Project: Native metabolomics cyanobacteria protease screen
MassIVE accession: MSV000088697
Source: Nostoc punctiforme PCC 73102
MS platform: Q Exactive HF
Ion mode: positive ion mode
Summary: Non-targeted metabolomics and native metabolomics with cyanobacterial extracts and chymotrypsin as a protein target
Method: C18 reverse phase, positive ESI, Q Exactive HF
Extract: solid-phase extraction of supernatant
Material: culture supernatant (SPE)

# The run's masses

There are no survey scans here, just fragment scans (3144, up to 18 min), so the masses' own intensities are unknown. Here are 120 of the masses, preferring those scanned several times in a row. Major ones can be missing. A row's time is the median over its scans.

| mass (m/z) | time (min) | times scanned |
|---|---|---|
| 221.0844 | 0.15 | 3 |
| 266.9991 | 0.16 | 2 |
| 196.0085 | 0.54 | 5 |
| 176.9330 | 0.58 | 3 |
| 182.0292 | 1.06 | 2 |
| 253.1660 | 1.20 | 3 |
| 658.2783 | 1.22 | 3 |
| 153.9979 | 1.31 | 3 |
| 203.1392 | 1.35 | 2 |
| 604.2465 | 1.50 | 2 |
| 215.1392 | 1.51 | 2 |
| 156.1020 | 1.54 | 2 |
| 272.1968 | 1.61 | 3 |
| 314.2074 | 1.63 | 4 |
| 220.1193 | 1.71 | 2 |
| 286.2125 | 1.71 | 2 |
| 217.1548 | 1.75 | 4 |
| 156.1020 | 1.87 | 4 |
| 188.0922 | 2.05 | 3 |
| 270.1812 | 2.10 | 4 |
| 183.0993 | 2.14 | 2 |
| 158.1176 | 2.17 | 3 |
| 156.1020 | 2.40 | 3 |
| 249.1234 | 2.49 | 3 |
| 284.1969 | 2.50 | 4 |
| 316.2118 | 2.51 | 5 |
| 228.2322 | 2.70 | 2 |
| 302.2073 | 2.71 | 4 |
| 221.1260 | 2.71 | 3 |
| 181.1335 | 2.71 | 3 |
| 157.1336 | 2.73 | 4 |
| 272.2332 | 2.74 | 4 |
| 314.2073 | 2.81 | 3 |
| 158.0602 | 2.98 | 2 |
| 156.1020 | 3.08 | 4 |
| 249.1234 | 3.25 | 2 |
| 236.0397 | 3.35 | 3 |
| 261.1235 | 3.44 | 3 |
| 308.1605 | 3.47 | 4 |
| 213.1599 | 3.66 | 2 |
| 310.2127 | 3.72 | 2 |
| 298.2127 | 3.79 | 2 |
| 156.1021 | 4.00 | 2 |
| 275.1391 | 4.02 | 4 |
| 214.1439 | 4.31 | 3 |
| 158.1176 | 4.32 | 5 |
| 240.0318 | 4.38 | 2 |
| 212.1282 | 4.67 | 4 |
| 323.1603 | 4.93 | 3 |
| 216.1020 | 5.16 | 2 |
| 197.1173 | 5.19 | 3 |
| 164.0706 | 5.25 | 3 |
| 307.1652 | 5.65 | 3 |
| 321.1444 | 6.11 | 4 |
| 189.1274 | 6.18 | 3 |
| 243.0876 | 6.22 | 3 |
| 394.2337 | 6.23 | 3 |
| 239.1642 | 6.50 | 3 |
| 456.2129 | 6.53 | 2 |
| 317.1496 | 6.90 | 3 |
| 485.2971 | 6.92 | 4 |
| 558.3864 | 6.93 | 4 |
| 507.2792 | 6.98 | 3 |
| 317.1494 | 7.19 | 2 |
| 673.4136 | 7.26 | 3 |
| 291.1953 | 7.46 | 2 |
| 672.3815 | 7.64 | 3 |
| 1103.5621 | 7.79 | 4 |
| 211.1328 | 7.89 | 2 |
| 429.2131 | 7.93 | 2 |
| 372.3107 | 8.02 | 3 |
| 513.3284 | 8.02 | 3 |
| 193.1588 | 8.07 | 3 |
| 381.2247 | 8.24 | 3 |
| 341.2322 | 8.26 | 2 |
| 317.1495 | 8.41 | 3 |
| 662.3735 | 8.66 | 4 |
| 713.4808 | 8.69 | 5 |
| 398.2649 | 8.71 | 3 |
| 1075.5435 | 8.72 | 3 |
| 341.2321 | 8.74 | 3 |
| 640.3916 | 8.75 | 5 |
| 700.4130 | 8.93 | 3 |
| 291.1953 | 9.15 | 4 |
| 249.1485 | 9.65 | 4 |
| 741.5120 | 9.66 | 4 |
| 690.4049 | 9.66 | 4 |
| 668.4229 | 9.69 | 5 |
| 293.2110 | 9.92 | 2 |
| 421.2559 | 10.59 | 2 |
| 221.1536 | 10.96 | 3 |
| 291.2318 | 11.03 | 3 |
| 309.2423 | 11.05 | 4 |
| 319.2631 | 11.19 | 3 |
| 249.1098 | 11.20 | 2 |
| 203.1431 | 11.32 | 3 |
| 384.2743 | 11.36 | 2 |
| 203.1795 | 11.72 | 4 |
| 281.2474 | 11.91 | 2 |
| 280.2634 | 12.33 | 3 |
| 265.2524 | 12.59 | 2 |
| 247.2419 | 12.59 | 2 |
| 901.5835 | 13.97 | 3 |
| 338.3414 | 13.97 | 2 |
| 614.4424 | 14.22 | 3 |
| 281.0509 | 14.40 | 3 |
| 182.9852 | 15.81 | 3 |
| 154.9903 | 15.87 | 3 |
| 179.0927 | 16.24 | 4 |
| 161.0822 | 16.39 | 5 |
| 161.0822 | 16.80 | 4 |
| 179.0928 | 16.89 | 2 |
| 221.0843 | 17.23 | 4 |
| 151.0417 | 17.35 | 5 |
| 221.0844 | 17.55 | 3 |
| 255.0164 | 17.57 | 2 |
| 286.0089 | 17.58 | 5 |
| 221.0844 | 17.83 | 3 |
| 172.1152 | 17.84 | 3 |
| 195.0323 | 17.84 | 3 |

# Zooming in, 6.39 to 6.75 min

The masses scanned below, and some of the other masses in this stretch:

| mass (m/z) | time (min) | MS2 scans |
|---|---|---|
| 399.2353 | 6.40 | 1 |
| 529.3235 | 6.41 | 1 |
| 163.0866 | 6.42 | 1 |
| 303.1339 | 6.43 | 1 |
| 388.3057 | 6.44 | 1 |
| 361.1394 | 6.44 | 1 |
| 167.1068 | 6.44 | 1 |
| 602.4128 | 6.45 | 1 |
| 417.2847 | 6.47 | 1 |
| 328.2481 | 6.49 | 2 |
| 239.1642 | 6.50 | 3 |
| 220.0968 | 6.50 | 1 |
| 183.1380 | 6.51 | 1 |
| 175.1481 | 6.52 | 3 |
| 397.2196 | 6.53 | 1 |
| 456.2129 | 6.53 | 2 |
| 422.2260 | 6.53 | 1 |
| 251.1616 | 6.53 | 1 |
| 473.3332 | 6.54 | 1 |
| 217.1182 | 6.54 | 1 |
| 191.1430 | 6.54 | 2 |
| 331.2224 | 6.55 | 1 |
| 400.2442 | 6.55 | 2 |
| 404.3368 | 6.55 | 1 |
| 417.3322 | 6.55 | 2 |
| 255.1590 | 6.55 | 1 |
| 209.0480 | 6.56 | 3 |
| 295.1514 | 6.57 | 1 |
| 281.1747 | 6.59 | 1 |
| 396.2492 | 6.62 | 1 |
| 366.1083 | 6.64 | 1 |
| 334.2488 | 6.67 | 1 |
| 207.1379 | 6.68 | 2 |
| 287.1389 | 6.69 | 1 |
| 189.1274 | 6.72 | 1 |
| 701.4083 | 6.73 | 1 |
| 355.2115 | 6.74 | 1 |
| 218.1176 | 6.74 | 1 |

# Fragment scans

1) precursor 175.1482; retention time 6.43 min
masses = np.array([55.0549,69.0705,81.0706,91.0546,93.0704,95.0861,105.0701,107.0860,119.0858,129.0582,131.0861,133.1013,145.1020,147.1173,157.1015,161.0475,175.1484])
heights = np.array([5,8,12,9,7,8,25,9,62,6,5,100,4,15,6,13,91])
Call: Peaks explained: 147.1173 C11H15+, 133.1013 C10H13+, 119.0858 C9H11+, 107.0860 C8H11+, 105.0701 C8H9+, 81.0706 C6H9+. The ion is C13H19+.

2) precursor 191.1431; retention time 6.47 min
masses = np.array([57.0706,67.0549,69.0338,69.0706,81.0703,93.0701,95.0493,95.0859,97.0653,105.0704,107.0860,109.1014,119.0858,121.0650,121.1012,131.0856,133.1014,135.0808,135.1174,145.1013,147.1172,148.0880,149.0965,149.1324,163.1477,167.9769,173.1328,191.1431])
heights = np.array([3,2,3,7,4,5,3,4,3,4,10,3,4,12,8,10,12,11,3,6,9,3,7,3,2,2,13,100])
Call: The ion is C13H19O+.

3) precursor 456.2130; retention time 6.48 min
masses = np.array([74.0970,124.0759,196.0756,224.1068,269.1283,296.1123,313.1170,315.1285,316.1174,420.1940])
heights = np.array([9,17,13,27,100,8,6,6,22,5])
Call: Fragments with one fitting formula: 124.0759 C7H10NO+, 74.0970 C4H12N+.

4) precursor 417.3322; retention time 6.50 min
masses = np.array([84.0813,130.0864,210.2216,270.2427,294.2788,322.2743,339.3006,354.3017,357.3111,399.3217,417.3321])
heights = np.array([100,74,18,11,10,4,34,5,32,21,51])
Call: Peaks explained: 130.0864 C6H12NO2+, 84.0813 C5H10N+. Ion C22H45N2O5+, likely [M+H]+ of C22H44N2O5; structure open.

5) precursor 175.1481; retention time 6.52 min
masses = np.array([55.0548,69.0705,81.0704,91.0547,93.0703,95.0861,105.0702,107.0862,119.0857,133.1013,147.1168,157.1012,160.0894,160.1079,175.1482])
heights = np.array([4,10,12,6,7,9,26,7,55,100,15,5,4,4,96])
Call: Assigned ions: 133.1013 C10H13+, 119.0857 C9H11+. The ion is C13H19+.
Ranked candidates for C13H20O [M+H-H2O]+: 2,5,5-trimethyl-1,3,6,7-tetrahydronaphthalen-2-ol, CC1(O)CC=C2C(=CCCC2(C)C)C1: 12% | CC1=CC2=CC(O)CC(C)(C)C2CC1 (in silico): 3% | none of these: 85%

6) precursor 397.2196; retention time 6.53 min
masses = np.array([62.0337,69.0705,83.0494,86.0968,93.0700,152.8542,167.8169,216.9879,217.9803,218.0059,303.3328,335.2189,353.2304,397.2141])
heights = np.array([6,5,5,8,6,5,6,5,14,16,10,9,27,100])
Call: Precursor loses CO2 to 353.2304. Fragments with one fitting formula: 93.0700 C7H9+, 86.0968 C5H12N+, 83.0494 C5H7O+, 69.0705 C5H9+. Commonly read as 86.0968 (leucine or isoleucine immonium), though other structures fit.

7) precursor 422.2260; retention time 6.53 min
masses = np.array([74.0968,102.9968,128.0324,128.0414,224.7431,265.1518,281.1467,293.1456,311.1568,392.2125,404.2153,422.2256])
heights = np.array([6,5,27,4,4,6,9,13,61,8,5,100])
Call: Ion formula probably C19H33N3NaO6+. Another ion of the same compound would help confirm this.

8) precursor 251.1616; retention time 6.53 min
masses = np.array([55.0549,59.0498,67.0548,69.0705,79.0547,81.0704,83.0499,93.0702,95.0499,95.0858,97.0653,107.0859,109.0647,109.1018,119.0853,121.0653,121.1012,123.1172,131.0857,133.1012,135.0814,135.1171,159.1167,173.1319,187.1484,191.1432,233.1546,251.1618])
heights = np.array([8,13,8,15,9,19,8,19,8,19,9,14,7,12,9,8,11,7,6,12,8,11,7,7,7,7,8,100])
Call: Fragments with one fitting formula: 109.1018 C8H13+, 97.0653 C6H9O+, 95.0858 C7H11+, 81.0704 C6H9+, 69.0705 C5H9+. Ranked ion formulas (unconfirmed): C13H24NaO3+, score 0.08.

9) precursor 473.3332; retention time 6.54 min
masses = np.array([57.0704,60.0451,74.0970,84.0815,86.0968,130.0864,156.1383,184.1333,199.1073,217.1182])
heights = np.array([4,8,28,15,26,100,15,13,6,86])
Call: Fragments with one fitting formula: 156.1383 C9H18NO+, 130.0864 C6H12NO2+, 86.0968 C5H12N+, 74.0970 C4H12N+. Commonly read as 86.0968 (leucine or isoleucine immonium), though other structures fit. Ranked ion formulas (unconfirmed): C23H45N4O6+, score 0.29.

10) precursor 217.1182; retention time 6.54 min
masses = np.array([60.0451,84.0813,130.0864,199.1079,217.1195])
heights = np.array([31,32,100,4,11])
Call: The ion is C9H17N2O4+.

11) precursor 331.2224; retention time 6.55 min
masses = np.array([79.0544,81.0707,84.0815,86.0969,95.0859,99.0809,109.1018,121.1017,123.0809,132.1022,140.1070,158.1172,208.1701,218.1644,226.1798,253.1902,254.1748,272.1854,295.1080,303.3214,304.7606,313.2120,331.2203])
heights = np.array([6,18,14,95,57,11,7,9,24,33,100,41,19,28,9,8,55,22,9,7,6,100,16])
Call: Precursor loses H2O to 313.2120. Fragments with one fitting formula: 140.1070 C8H14NO+, 132.1022 C6H14NO2+, 123.0809 C8H11O+, 95.0859 C7H11+, 86.0969 C5H12N+. Commonly read as 86.0969 (leucine or isoleucine immonium), though other structures fit. Ranked ion formulas (unconfirmed): C16H31N2O5+, score 0.86. Top candidate: [M+H]+ of C16H30N2O5.

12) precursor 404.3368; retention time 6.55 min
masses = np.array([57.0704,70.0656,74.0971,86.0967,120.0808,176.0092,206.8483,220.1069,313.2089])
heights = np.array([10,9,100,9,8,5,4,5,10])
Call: Ion formula probably C22H46NO5+.

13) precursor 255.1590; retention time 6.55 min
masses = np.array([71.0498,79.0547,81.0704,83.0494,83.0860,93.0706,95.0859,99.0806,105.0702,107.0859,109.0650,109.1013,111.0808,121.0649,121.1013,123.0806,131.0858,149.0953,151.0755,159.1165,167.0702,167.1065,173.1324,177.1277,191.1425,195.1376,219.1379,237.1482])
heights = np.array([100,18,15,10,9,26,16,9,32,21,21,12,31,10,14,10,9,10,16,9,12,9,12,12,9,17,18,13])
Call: Peaks explained: 111.0808 C7H11O+, 105.0702 C8H9+, 71.0498 C4H7O+. Ion C14H23O4+, likely [M+H]+ of C14H22O4; structure open.

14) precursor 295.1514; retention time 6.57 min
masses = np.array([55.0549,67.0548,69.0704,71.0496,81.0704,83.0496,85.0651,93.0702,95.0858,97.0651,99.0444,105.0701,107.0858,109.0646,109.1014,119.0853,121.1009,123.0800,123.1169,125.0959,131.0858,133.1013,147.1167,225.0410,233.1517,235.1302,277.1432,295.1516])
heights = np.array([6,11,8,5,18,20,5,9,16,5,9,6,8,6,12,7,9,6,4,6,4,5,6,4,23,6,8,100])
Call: Precursor loses C2H4O2 to 235.1302. Ion formula probably C14H24NaO5+. This spectrum alone may not be enough to confirm it.
Ranked candidates for C14H24O5 [M+Na]+: CC(=O)OC1CC(C(C)(C)O)C(OC(C)=O)CC1C: 17% | CC(=O)OCC(C)C1OCC(OC(C)=O)C(C)C1C: 3% | CCC1(C(C)C)OC(OC(C)=O)C(OC(C)=O)C1C: 3% | none of these: 77%

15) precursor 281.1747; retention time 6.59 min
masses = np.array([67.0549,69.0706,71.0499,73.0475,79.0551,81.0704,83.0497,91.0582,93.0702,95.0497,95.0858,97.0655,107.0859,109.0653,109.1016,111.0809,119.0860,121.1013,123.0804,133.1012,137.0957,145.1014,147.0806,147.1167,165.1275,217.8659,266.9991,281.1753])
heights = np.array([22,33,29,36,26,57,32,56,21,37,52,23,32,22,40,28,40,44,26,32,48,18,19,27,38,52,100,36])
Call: Ion C16H25O4+, likely [M+H]+ of C16H24O4; structure open.
Ranked candidates for C16H24O4 [M+H]+: CC1CCCC=CC2CC(O)CC2C(O)C=CC(=O)O1: 46% | none of these: 54%

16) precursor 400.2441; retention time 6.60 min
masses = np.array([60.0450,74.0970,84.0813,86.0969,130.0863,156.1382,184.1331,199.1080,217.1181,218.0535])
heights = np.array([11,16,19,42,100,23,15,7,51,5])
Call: Fragment formulas: 217.1181 C9H17N2O4+, 130.0863 C6H12NO2+, 86.0969 C5H12N+. Ion C19H34N3O6+, likely [M+H]+ of C19H33N3O6; structure open.

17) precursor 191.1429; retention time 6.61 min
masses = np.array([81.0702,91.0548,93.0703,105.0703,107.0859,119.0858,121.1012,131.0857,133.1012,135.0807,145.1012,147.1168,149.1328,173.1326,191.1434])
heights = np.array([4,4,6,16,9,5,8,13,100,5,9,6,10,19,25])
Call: The ion is C13H19O+.

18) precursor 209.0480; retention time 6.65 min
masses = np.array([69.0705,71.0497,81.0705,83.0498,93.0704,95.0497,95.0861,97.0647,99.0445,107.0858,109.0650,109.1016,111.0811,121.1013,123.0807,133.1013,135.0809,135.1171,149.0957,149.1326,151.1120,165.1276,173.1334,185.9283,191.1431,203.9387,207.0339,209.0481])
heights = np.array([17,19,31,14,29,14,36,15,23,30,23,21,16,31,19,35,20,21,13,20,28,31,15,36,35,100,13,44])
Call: Reads as inorganic or metal-containing ion. A better scan would help confirm this.

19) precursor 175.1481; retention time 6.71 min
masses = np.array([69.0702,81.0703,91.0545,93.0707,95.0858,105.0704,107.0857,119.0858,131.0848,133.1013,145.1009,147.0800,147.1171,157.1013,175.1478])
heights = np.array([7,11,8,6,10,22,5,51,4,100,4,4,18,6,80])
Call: The ion is C13H19+.
Ranked candidates for C13H20O [M+H-H2O]+: 2,5,5-trimethyl-1,3,6,7-tetrahydronaphthalen-2-ol, CC1(O)CC=C2C(=CCCC2(C)C)C1: 12% | CC1=CC2=CC(O)CC(C)(C)C2CC1 (in silico): 3% | none of these: 85%

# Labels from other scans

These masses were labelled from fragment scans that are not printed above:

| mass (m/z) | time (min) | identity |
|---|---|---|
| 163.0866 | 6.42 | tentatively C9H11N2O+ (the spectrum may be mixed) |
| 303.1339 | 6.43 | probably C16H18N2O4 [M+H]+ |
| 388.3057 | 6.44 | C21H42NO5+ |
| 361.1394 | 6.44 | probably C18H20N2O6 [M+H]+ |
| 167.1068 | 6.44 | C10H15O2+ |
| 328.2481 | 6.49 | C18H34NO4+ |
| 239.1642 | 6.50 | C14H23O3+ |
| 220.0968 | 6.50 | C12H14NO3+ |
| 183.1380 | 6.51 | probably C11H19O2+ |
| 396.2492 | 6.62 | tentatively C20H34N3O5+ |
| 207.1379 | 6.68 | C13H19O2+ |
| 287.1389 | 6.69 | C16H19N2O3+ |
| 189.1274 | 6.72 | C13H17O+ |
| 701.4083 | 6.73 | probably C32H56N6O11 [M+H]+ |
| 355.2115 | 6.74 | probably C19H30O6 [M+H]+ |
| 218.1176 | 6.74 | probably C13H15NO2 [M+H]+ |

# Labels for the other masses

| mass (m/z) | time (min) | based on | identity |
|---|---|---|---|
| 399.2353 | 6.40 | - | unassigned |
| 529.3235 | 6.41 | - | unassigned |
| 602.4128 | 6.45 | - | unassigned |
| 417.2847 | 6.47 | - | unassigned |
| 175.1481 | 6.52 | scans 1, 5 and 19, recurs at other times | C13H19+ (perhaps background, or a peak's tail) |
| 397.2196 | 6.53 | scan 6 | unassigned |
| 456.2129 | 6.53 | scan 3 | unassigned |
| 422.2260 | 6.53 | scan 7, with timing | probably [M+Na]+ of the molecule that gives 400.2442 (C19H33N3O6) |
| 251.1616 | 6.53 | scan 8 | unassigned |
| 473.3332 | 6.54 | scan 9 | unassigned |
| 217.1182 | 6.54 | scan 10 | C9H17N2O4+ |
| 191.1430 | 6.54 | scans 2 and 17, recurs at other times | C13H19O+ (perhaps background, or a peak's tail) |
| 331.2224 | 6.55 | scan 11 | unassigned |
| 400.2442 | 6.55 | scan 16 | probably C19H33N3O6 [M+H]+ |
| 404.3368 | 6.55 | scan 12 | tentatively C22H46NO5+ |
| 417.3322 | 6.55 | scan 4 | probably C22H44N2O5 [M+H]+ |
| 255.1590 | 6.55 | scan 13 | probably C14H22O4 [M+H]+ |
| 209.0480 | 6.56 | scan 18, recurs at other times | probably an inorganic or metal-containing ion (perhaps background, or a peak's tail) |
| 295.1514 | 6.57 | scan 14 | tentatively C14H24NaO5+ |
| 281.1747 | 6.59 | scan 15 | probably C16H24O4 [M+H]+ |
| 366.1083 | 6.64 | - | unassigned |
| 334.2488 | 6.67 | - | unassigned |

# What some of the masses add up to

- At 6.55 min, 2 masses probably come from one molecule, C19H33N3O6: 400.2442 [M+H]+ and 422.2260 [M+Na]+.